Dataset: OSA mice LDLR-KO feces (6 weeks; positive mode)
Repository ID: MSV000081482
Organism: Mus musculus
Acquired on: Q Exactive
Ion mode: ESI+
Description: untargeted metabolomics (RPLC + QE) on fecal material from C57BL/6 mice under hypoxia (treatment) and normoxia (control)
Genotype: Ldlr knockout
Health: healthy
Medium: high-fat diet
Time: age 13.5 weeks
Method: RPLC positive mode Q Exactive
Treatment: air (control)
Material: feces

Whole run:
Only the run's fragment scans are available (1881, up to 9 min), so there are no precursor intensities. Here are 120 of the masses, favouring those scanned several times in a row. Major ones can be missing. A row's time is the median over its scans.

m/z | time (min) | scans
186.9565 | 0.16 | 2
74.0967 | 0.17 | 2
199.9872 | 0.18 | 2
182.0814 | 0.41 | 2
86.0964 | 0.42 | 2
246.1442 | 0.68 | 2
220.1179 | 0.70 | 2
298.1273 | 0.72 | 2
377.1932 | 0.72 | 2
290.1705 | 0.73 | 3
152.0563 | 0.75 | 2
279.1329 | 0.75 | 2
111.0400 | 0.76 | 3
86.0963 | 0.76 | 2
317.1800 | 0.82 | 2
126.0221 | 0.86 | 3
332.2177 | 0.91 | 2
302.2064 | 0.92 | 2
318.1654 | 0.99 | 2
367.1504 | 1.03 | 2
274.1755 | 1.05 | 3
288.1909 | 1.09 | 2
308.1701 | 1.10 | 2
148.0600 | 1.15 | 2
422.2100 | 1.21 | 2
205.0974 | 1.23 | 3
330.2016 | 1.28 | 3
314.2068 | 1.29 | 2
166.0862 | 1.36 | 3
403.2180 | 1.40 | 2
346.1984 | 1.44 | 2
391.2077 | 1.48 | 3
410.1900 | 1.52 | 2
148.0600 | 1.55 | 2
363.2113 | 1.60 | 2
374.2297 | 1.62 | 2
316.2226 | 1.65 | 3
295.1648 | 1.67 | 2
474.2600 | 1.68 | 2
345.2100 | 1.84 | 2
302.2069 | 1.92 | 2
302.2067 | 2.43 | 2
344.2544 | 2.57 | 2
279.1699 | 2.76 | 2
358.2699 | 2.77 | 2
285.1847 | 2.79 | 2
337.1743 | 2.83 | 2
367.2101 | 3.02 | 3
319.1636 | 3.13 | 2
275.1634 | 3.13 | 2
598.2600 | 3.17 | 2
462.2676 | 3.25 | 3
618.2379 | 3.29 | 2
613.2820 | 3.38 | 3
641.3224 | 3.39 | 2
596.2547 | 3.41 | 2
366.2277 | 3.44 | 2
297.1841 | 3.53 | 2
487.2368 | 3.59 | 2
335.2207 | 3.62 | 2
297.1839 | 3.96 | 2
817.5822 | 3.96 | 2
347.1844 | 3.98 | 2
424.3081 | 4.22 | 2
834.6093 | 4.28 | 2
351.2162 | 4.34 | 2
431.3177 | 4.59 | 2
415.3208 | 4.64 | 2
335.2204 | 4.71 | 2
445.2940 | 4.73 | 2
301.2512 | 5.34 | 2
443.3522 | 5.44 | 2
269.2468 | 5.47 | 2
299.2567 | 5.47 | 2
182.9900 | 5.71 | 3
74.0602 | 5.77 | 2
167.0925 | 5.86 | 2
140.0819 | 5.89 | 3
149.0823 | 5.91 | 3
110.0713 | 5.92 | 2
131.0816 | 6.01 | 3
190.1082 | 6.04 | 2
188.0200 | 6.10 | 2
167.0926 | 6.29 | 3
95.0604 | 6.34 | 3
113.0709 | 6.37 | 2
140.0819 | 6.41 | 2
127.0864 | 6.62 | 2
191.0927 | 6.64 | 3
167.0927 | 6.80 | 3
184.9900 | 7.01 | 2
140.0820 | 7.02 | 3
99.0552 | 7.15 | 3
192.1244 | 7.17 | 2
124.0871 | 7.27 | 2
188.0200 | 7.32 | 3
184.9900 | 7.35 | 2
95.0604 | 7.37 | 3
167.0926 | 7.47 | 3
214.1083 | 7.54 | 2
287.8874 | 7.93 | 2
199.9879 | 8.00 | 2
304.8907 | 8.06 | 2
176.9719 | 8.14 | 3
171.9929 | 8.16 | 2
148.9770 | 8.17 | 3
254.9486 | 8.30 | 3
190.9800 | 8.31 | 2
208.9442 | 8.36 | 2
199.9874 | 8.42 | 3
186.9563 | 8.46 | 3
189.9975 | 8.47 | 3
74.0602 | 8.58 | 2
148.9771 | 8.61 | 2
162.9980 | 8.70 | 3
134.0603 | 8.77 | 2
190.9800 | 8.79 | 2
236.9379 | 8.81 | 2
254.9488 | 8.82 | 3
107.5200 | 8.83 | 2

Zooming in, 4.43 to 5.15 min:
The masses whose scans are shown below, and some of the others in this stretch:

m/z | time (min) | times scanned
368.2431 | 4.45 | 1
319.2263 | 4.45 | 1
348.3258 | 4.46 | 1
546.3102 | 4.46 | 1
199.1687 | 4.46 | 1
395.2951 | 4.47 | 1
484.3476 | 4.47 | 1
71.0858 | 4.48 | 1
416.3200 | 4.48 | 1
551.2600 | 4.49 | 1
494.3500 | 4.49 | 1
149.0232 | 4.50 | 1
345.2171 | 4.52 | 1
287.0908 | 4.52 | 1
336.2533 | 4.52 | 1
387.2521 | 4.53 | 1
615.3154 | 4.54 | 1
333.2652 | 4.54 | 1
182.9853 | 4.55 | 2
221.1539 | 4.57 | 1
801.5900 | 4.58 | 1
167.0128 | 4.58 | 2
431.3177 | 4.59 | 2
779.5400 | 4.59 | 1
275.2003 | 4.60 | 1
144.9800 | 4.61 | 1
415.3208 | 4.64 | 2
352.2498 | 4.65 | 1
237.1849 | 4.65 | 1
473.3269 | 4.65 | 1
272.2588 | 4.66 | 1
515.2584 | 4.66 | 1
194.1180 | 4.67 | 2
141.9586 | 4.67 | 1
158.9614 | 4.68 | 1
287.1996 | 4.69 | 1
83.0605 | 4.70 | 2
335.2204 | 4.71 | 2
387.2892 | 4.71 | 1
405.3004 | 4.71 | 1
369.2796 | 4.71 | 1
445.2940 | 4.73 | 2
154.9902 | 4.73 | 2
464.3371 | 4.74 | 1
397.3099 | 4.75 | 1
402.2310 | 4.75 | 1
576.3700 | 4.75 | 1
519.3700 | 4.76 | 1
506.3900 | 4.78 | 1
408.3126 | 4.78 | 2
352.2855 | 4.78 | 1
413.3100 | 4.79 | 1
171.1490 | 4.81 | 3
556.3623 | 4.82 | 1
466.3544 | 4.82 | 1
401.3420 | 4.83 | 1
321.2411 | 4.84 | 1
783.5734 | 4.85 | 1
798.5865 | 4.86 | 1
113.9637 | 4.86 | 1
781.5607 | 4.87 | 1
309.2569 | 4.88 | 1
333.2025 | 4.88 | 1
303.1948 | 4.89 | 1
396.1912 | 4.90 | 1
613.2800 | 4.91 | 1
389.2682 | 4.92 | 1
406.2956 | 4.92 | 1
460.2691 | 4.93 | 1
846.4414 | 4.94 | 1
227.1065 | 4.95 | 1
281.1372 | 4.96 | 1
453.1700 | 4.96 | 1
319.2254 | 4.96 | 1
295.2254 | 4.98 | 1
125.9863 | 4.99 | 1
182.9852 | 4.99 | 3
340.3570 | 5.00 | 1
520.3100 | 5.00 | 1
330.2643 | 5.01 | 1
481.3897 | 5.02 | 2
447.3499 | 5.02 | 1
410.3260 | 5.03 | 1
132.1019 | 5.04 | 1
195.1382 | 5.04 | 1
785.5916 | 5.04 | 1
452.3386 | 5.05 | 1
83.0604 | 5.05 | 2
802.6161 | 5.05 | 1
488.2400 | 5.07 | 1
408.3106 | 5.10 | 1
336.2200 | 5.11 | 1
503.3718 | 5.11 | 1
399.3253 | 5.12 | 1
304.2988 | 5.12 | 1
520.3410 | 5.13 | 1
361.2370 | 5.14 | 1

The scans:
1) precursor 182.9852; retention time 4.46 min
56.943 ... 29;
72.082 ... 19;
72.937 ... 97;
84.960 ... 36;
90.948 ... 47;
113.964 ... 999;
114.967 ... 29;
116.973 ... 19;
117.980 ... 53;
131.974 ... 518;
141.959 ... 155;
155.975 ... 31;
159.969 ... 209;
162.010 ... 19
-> Reads as inorganic or metal-containing ion. (p = 0.80)

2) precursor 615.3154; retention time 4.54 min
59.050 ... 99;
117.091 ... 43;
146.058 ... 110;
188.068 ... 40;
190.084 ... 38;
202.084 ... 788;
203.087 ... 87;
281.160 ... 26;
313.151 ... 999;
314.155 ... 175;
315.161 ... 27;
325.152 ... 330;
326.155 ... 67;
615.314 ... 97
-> Assigned ions: 202.084 C10H13NNaO2+, 146.058 C7H9NNaO+. [M+Na]+ of C33H44N4O6, probably Urobilinogen, CCC1=C(C)C(Cc2[nH]c(Cc3[nH]c(CC4NC(=O)C(C)=C4CC)c(C)c3CCC(=O)O)c(CCC(=O)O)c2C)NC1=O. (p = 0.73). Likely class: Tetrapyrroles and derivatives.
Chance of each structure for C33H44N4O6 [M+Na]+: Urobilinogen, CCC1=C(C)C(Cc2[nH]c(Cc3[nH]c(CC4NC(=O)C(C)=C4CC)c(C)c3CCC(=O)O)c(CCC(=O)O)c2C)NC1=O: 0.73 | CCC1=C(C)C(Cc2[nH]c(Cc3[nH]c(CC4NC(=O)C(CC)=C4C)c(C)c3CCC(=O)O)c(CCC(=O)O)c2C)NC1=O: 0.08 | not listed: 0.19

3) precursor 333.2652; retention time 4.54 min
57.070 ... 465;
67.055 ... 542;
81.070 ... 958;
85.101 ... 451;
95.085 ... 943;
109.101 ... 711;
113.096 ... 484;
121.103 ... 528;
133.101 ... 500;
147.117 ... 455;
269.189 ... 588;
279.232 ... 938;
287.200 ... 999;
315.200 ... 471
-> Tentative composition C18H37O5+. A better scan would help confirm this. (p = 0.74)

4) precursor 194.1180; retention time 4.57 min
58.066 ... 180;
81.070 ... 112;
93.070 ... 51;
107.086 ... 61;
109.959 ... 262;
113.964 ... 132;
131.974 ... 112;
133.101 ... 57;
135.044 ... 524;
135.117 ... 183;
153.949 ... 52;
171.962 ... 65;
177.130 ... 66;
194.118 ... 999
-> Ion C11H16NO2+, likely [M+H]+ of C11H15NO2; structure open. A better scan would help confirm this. (p = 0.76)

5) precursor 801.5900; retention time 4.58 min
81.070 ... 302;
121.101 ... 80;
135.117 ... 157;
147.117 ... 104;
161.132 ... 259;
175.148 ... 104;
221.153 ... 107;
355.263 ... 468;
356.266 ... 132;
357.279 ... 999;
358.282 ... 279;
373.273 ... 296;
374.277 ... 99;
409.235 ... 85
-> Low-mass fragments fit 161.132 C12H17+, 147.117 C11H15+, 135.117 C10H15+, 121.101 C9H13+, 81.070 C6H9+.

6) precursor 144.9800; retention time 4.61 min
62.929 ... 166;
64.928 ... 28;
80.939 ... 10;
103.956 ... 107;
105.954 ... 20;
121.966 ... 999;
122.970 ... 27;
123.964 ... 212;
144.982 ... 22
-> Reads as inorganic or metal-containing ion. A better scan would help confirm this. (p = 0.78)

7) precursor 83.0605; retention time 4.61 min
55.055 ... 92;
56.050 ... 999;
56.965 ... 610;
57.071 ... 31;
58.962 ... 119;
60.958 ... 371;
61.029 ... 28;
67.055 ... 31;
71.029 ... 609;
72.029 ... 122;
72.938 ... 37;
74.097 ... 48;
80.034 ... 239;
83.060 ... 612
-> Ion formula C4H7N2+; adduct and structure open. A better scan would help confirm this. Much of the strong signal is not assigned to this ion.

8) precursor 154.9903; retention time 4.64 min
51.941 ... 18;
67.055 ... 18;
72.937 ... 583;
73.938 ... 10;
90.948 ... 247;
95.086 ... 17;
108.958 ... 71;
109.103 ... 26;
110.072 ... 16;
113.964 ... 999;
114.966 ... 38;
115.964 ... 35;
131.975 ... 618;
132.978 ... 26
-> Reads as inorganic or metal-containing ion. (p = 0.80)

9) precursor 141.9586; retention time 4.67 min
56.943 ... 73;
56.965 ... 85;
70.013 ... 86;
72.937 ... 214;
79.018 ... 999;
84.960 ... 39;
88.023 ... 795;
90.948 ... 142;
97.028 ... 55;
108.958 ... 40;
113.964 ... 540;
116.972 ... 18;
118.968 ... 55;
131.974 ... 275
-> Reads as inorganic or metal-containing ion. (p = 0.80)

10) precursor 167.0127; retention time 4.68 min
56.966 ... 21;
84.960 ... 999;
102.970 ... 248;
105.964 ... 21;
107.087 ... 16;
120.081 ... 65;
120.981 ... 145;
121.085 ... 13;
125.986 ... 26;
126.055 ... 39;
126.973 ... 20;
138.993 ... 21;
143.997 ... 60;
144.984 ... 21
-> Reads as inorganic or metal-containing ion. (p = 0.80)

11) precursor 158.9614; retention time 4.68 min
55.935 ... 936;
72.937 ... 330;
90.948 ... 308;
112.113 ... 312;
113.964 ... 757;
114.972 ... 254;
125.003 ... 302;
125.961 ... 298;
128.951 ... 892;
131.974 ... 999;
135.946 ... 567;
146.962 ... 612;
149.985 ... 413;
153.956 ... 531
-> Reads as salt cluster ion. (p = 0.80)

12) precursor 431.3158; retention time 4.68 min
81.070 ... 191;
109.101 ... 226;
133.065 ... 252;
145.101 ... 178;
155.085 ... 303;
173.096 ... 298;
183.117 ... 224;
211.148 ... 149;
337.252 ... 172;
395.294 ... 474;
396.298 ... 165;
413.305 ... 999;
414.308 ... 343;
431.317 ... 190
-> Ion formula C27H43O4+; adduct and structure open. A better scan would help confirm this. (p = 0.97)

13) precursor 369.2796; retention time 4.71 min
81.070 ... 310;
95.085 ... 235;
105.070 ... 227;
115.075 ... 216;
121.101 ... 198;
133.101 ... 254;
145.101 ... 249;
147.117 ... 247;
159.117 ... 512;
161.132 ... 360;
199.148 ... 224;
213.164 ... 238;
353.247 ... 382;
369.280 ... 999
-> Tentative composition C25H37O2+. (p = 0.89) Likely class: Steroids and steroid derivatives. A better scan would help confirm this.

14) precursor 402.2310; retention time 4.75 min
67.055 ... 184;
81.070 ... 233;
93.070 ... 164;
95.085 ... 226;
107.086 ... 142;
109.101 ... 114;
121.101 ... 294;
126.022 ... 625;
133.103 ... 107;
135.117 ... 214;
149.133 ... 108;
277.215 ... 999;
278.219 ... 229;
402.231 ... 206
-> Assigned product ions: 277.215 C18H29O2+, 126.022 C2H8NO3S+, 121.101 C9H13+. A weak lead: FA 18:3;O amide of taurine, C20H35NO5S, [M+H]+. (p = 0.62)

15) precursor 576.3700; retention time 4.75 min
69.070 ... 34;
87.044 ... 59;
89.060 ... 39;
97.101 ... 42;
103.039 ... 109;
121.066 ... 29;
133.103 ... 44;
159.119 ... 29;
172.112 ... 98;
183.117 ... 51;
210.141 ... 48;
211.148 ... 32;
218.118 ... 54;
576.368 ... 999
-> Low-mass fragments fit 103.039 C4H7O3+, 97.101 C7H13+, 89.060 C4H9O2+, 87.044 C4H7O2+, 69.070 C5H9+.

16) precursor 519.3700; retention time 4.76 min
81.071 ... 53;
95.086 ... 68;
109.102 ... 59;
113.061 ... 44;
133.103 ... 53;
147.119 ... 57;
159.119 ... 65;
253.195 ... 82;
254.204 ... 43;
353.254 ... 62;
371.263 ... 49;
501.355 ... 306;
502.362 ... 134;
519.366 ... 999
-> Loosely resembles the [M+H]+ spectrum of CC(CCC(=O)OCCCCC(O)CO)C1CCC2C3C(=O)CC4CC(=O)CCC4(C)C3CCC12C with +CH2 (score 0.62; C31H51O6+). Low-mass fragments fit 113.061 C6H9O2+, 109.102 C8H13+, 95.086 C7H11+, 81.071 C6H9+.

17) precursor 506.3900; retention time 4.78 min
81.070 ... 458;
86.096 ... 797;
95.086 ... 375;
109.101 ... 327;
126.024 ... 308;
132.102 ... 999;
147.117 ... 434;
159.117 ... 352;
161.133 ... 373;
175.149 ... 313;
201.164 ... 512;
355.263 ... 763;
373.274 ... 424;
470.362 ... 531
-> Low-mass fragments fit 161.133 C12H17+, 147.117 C11H15+, 95.086 C7H11+, 86.096 C5H12N+, 81.070 C6H9+.

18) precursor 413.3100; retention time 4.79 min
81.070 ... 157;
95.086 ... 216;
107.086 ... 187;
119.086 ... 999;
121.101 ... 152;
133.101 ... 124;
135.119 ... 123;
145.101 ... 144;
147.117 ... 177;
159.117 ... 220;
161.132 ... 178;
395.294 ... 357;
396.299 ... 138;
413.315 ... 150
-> Formula candidates: C24H45O3S+, score 0.19. Low-mass fragments fit 161.132 C12H17+, 159.117 C12H15+, 119.086 C9H11+, 107.086 C8H11+, 95.086 C7H11+.

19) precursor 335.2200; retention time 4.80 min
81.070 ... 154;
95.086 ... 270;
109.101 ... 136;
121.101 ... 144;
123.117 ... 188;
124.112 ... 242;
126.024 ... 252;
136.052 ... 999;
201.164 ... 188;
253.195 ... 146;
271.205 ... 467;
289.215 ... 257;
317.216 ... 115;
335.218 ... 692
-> Mass differences fit CH2O2 to 289.215, CH2O2 + H2O to 271.205. Low-mass fragments fit 124.112 C8H14N+, 123.117 C9H15+, 121.101 C9H13+, 95.086 C7H11+, 81.070 C6H9+.

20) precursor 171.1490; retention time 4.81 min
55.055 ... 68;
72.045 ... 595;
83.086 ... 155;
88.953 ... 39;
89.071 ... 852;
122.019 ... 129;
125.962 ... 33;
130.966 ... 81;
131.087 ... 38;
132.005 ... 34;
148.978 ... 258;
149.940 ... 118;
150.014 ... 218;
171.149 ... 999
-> Fragment formulas: 89.071 C3H9N2O+, 83.086 C6H11+, 72.045 C3H6NO+. [M+H]+ of C9H18N2O; best candidate, uncertain: 3-Cyclohexyl-1,1-dimethylurea, CN(C)C(=O)NC1CCCCC1. (p = 0.62).
Chance of each structure for C9H18N2O [M+H]+: 3-Cyclohexyl-1,1-dimethylurea, CN(C)C(=O)NC1CCCCC1: 0.62 | not listed: 0.38

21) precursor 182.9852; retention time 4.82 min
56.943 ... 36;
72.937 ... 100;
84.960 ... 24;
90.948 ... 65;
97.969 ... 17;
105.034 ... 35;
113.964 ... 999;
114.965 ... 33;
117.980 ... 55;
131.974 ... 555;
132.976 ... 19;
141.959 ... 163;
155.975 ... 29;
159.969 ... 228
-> Reads as inorganic or metal-containing ion. (p = 0.80)

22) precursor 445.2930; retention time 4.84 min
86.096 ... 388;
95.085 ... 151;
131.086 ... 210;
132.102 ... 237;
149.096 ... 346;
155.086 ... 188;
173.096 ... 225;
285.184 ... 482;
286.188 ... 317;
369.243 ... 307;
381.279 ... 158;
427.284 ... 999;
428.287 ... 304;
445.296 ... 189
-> Mass differences fit H2O to 427.284, CH2O2 + H2O to 381.279. Low-mass fragments fit 155.086 C12H11+, 131.086 C10H11+, 95.085 C7H11+, 86.096 C5H12N+.

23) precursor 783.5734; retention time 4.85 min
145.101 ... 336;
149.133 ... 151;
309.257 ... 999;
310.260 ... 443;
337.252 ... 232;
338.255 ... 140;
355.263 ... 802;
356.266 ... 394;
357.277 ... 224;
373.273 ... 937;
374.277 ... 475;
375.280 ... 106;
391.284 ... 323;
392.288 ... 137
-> Tentative composition C48H77O8+. The selected precursor is its M+2 isotope peak. (p = 0.57)

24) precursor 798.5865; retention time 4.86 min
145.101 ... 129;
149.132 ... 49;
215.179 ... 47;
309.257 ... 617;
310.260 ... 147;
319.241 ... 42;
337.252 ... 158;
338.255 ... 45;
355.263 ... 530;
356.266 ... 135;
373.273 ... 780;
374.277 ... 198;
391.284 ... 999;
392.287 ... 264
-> [2M+NH4]+ of C24H38O4; probably 12-Ketolithocholic acid, CC(CCC(=O)O)C1CCC2C3CCC4CC(O)CCC4(C)C3CC(=O)C12C or a near isomer. (p = 0.72) Likely class: Steroids and steroid derivatives. This ion alone may not settle the call.

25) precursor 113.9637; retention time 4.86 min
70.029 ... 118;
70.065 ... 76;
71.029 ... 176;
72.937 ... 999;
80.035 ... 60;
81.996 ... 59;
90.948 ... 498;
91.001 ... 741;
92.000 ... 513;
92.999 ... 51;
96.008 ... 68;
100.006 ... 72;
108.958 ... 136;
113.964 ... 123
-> Likely iron adduct ion: FeC2H4NO+. (p = 0.97)

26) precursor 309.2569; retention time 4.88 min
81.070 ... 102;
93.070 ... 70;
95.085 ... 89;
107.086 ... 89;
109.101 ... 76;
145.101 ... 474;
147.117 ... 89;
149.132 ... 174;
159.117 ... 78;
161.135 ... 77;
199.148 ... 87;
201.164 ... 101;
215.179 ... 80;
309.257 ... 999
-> Fragment formulas: 201.164 C15H21+, 149.132 C11H17+, 147.117 C11H15+, 145.101 C11H13+, 107.086 C8H11+, 81.070 C6H9+. Tentative composition C23H33+. (p = 0.78)

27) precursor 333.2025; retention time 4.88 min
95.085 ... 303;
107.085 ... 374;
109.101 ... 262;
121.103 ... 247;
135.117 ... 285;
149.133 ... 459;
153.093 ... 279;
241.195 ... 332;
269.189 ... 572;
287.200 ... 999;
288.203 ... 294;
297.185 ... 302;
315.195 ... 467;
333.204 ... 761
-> Assigned ions: 287.200 C19H27O2+, 269.189 C19H25O+. Ion C20H29O4+, likely [M+H]+ of C20H28O4; structure open. (p = 0.84)

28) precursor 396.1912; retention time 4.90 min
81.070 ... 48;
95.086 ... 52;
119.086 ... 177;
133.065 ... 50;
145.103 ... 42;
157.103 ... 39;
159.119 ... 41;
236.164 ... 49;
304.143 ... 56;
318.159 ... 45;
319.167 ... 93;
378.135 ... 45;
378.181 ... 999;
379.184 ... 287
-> Assigned product ions: 378.181 C22H24N3O3+, 304.143 C19H18N3O+, 119.086 C9H11+. Tentative composition C22H26N3O4+. (p = 0.59)

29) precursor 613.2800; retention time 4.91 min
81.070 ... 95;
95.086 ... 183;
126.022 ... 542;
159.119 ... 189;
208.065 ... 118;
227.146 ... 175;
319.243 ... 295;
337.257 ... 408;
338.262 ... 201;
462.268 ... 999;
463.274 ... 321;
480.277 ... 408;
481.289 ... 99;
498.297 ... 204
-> Peaks explained: 463.274 C23H43O7S+, 227.146 C13H23OS+, 126.022 C2H8NO3S+, 95.086 C7H11+. [M+NH4]+ of C26H45NO10S2; a weak lead is 3-Sulfocholyltaurine, CC(CCC(=O)NCCS(=O)(=O)O)C1CCC2C3C(O)CC4CC(OS(=O)(=O)O)CCC4(C)C3CC(O)C12C or something close to it. (p = 0.52). Likely class: Steroids and steroid derivatives.
Chance of each structure for C26H45NO10S2 [M+NH4]+: 3-Sulfocholyltaurine, CC(CCC(=O)NCCS(=O)(=O)O)C1CCC2C3C(O)CC4CC(OS(=O)(=O)O)CCC4(C)C3CC(O)C12C: 0.28 | CC(CCC(=O)NCCS(=O)(=O)O)C1CCC2C3C(OS(=O)(=O)O)CC4CC(O)CCC4(C)C3CC(O)C12C: 0.14 | CC(CCC(=O)NCCS(=O)(=O)O)C1CCC2C3C(O)CC4CC(O)CCC4(C)C3CC(OS(=O)(=O)O)C12C (in silico): 0.03 | not listed: 0.55

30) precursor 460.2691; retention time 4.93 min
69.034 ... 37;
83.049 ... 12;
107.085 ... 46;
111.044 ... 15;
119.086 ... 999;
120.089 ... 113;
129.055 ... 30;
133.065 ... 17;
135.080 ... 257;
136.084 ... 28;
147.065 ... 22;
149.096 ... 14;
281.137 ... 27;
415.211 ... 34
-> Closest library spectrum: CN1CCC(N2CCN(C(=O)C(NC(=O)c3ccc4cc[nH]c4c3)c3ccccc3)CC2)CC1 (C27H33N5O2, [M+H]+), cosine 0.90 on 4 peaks; too weak to name it. Low-mass fragments fit 119.086 C9H11+.

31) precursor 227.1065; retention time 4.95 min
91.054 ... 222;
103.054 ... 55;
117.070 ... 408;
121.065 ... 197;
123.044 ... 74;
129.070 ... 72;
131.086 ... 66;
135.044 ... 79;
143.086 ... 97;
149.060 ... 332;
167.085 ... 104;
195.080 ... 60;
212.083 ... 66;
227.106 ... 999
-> Assigned ions: 149.060 C9H9O2+, 117.070 C9H9+. [M+H]+ of C15H14O2; best candidate, uncertain: Pinosylvin methyl ether, COc1cc(O)cc(C=Cc2ccccc2)c1. (p = 0.57). Likely class: Stilbenes.
Chance of each structure for C15H14O2 [M+H]+: Pinosylvin methyl ether, COc1cc(O)cc(C=Cc2ccccc2)c1: 0.57 | C=C1C(OC)=CC(=O)C1C=Cc1ccccc1: 0.04 | 5-methoxy-2-[(E)-2-phenylethenyl]phenol, COc1ccc(C=Cc2ccccc2)c(O)c1: 0.03 | not listed: 0.36

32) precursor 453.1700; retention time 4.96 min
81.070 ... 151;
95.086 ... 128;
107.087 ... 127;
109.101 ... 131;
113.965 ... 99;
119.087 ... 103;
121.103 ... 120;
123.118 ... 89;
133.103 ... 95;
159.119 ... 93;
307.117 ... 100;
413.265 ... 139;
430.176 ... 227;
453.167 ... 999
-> Low-mass fragments fit 121.103 C9H13+, 109.101 C8H13+, 107.087 C8H11+, 95.086 C7H11+, 81.070 C6H9+.

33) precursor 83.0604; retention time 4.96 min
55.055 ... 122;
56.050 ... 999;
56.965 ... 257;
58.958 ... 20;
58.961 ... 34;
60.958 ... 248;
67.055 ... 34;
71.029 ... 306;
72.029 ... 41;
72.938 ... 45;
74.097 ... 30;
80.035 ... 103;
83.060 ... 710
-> [M+H]+ of C4H6N2; best candidate, uncertain: Fomepizole, Cc1cn[nH]c1.

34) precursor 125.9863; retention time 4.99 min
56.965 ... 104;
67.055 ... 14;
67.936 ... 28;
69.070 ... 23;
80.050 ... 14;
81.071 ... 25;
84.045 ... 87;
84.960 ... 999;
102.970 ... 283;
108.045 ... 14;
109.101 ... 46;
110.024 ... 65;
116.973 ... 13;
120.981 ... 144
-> Likely calcium adduct ion: CaC3H4NO2+. (p = 0.65)

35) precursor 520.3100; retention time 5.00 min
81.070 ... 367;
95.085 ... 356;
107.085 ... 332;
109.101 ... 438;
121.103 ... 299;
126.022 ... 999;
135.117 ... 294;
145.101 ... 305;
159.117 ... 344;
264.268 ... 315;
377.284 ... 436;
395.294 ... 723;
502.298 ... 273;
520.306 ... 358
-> Tentative composition C29H46NO5S+. A better scan would help confirm this. (p = 0.76)

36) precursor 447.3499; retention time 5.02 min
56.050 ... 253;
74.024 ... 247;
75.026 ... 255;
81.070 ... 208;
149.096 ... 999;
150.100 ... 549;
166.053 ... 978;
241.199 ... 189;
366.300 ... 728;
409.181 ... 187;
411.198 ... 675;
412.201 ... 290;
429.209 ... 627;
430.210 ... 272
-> Tentative composition C28H47O4+. A better scan would help confirm this. Much of the strong signal is not assigned to this ion.

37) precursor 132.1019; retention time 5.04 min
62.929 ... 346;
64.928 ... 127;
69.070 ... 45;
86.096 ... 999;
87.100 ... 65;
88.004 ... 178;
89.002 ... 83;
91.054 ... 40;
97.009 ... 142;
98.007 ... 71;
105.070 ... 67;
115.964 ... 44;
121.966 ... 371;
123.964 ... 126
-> Assigned ions: 86.096 C5H12N+, 69.070 C5H9+. Ion C6H14NO2+, likely [M+H]+ of C6H13NO2; structure open. Much of the strong signal is not assigned to this ion.

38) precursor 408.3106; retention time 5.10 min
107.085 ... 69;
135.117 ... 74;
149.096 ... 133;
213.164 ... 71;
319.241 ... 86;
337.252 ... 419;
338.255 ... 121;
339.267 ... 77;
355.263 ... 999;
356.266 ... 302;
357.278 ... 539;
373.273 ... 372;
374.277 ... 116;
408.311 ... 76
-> [M+NH4]+ of C24H38O4; a weak lead is 7alpha-hydroxy-3-oxo-5beta-cholan-24-oate, CC(CCC(=O)O)C1CCC2C3C(O)CC4CC(=O)CCC4(C)C3CCC12C or something close to it. (p = 0.69). Likely class: Steroids and steroid derivatives.
Chance of each structure for C24H38O4 [M+NH4]+: 7alpha-hydroxy-3-oxo-5beta-cholan-24-oate, CC(CCC(=O)O)C1CCC2C3C(O)CC4CC(=O)CCC4(C)C3CCC12C: 0.42 | 12alpha-hydroxy-3-oxo-5beta-cholan-24-oate, CC(CCC(=O)O)C1CCC2C3CCC4CC(=O)CCC4(C)C3CC(O)C12C: 0.24 | 3beta-Hydroxy-11-oxo-5beta-cholan-24-oic Acid, CC(CCC(=O)O)C1CCC2C3CCC4CC(O)CCC4(C)C3C(=O)CC12C: 0.06 | CC(CCC(=O)O)C1CCC2C3CC(=O)C4CC(O)CCC4(C)C3CCC12C: 0.05 | not listed: 0.23

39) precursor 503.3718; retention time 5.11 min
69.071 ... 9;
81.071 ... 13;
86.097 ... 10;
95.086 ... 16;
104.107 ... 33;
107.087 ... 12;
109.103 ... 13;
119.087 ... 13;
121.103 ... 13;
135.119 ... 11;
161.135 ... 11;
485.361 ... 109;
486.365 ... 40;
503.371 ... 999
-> Ion C29H52NaO5+, likely [M+Na]+ of C29H52O5; structure open. A better scan would help confirm this. (p = 0.86)

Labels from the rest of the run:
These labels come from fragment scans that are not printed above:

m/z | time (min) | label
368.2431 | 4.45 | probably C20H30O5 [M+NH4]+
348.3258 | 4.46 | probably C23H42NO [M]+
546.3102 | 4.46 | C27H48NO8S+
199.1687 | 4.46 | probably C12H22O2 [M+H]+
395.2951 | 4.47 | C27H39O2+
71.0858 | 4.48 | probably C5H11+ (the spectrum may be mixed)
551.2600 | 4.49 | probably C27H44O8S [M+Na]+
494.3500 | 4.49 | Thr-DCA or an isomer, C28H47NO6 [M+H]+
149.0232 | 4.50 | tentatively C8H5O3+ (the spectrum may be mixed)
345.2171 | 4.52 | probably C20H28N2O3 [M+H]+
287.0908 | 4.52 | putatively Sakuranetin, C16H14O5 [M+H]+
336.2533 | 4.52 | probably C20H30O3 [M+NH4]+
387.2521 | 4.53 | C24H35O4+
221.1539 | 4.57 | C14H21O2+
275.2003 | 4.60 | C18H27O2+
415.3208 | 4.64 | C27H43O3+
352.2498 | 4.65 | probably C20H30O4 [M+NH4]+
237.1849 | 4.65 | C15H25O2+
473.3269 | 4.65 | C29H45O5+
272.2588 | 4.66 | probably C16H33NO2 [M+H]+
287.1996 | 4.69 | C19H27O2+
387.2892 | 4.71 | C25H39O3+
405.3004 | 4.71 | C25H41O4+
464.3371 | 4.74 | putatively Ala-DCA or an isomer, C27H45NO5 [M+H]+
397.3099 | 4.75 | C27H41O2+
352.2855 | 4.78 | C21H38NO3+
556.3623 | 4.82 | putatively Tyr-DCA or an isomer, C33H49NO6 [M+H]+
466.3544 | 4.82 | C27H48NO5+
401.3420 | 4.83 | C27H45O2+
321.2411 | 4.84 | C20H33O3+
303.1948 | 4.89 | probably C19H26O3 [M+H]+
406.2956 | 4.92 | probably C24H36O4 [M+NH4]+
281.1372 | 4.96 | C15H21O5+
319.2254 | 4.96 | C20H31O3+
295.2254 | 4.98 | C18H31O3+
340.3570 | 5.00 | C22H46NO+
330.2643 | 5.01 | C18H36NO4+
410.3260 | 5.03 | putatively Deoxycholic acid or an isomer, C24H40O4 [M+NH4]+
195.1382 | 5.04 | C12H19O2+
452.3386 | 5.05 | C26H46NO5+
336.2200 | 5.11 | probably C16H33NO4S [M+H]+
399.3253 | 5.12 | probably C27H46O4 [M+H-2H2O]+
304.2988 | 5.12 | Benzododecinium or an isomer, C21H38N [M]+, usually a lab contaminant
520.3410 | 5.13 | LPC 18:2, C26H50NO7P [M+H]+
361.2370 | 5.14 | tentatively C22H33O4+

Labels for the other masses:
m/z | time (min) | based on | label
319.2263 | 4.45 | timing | probably [M+H]+ of the molecule that gives 336.2533 (C20H30O3)
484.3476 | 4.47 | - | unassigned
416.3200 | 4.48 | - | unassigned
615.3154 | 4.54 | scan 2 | likely Urobilinogen, C33H44N4O6 [M+Na]+
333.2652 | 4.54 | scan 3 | tentatively C18H37O5+
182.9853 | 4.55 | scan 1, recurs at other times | probably an inorganic or metal-containing ion (perhaps background, or a peak's tail)
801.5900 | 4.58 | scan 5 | unassigned
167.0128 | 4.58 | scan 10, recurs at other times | probably an inorganic or metal-containing ion (perhaps background, or a peak's tail)
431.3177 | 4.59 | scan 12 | probably C27H43O4+
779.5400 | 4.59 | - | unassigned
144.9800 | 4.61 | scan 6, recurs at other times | probably an inorganic or metal-containing ion (perhaps background, or a peak's tail)
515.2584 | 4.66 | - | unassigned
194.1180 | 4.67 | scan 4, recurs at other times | probably C11H15NO2 [M+H]+ (perhaps background, or a peak's tail)
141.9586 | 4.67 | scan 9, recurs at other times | probably an inorganic or metal-containing ion (perhaps background, or a peak's tail)
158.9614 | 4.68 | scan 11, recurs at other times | probably a salt cluster ion (perhaps background, or a peak's tail)
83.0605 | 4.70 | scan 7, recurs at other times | probably C4H7N2+ (the spectrum may be mixed) (perhaps background, or a peak's tail)
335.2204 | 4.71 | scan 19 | unassigned
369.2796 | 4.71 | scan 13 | tentatively C25H37O2+
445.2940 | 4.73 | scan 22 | unassigned
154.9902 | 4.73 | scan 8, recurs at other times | probably an inorganic or metal-containing ion (perhaps background, or a peak's tail)
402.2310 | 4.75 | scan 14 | tentatively FA 18:3;O amide of taurine, C20H35NO5S [M+H]+
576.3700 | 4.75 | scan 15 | unassigned
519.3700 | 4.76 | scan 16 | unassigned
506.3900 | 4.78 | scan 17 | unassigned
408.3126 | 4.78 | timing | probably [M+NH4]+ of the molecule that gives 798.5865 (likely 12-Ketolithocholic acid or an isomer)
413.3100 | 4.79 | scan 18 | unassigned
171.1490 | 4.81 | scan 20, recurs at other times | tentatively 3-Cyclohexyl-1,1-dimethylurea, C9H18N2O [M+H]+ (perhaps background, or a peak's tail)
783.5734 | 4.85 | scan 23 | perhaps an isotope peak of C48H77O8+
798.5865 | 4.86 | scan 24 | likely 12-Ketolithocholic acid or an isomer, C24H38O4 [2M+NH4]+
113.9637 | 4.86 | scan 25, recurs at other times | probably an iron adduct ion (perhaps background, or a peak's tail)
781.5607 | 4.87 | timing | probably [2M+H]+ of the molecule that gives 798.5865 (likely 12-Ketolithocholic acid or an isomer)
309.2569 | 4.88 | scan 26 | tentatively C23H33+
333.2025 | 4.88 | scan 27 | probably C20H28O4 [M+H]+
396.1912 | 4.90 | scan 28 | tentatively C22H26N3O4+
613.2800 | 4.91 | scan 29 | tentatively 3-Sulfocholyltaurine or an isomer, C26H45NO10S2 [M+NH4]+
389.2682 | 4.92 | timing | probably [M+H]+ of the molecule that gives 406.2956 (C24H36O4)
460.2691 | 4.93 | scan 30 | unassigned
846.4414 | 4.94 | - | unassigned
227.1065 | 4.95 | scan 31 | tentatively Pinosylvin methyl ether, C15H14O2 [M+H]+
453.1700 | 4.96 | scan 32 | unassigned
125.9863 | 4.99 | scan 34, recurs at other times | probably a calcium adduct ion (perhaps background, or a peak's tail)
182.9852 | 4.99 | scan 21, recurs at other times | probably an inorganic or metal-containing ion (perhaps background, or a peak's tail)
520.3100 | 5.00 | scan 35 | tentatively C29H46NO5S+
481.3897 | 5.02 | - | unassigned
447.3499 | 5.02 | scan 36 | tentatively C28H47O4+ (the spectrum may be mixed)
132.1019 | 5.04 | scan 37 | probably C6H13NO2 [M+H]+ (the spectrum may be mixed)
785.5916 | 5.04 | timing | probably [2M+H]+ of the molecule that gives 410.3260 (putatively Deoxycholic acid or an isomer)
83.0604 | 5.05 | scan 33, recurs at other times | tentatively Fomepizole, C4H6N2 [M+H]+ (perhaps background, or a peak's tail)
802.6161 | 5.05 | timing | probably [2M+NH4]+ of the molecule that gives 410.3260 (putatively Deoxycholic acid or an isomer)
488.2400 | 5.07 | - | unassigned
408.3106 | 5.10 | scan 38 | tentatively 7alpha-hydroxy-3-oxo-5beta-cholan-24-oate or an isomer, C24H38O4 [M+NH4]+
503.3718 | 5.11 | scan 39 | probably C29H52O5 [M+Na]+

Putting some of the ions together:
- At 4.52 min, 2 masses probably come from one molecule, C20H30O3: 336.2533 [M+NH4]+ and 319.2263 [M+H]+.
- At 4.86 min, 3 masses probably come from one molecule, likely 12-Ketolithocholic acid or an isomer (C24H38O4): 798.5865 [2M+NH4]+, 408.3126 [M+NH4]+ and 781.5607 [2M+H]+.
- At 4.92 min, 2 masses probably come from one molecule, C24H36O4: 406.2956 [M+NH4]+ and 389.2682 [M+H]+.
- At 5.03 min, 3 masses probably come from one molecule, putatively Deoxycholic acid or an isomer (C24H40O4): 410.3260 [M+NH4]+, 785.5916 [2M+H]+ and 802.6161 [2M+NH4]+.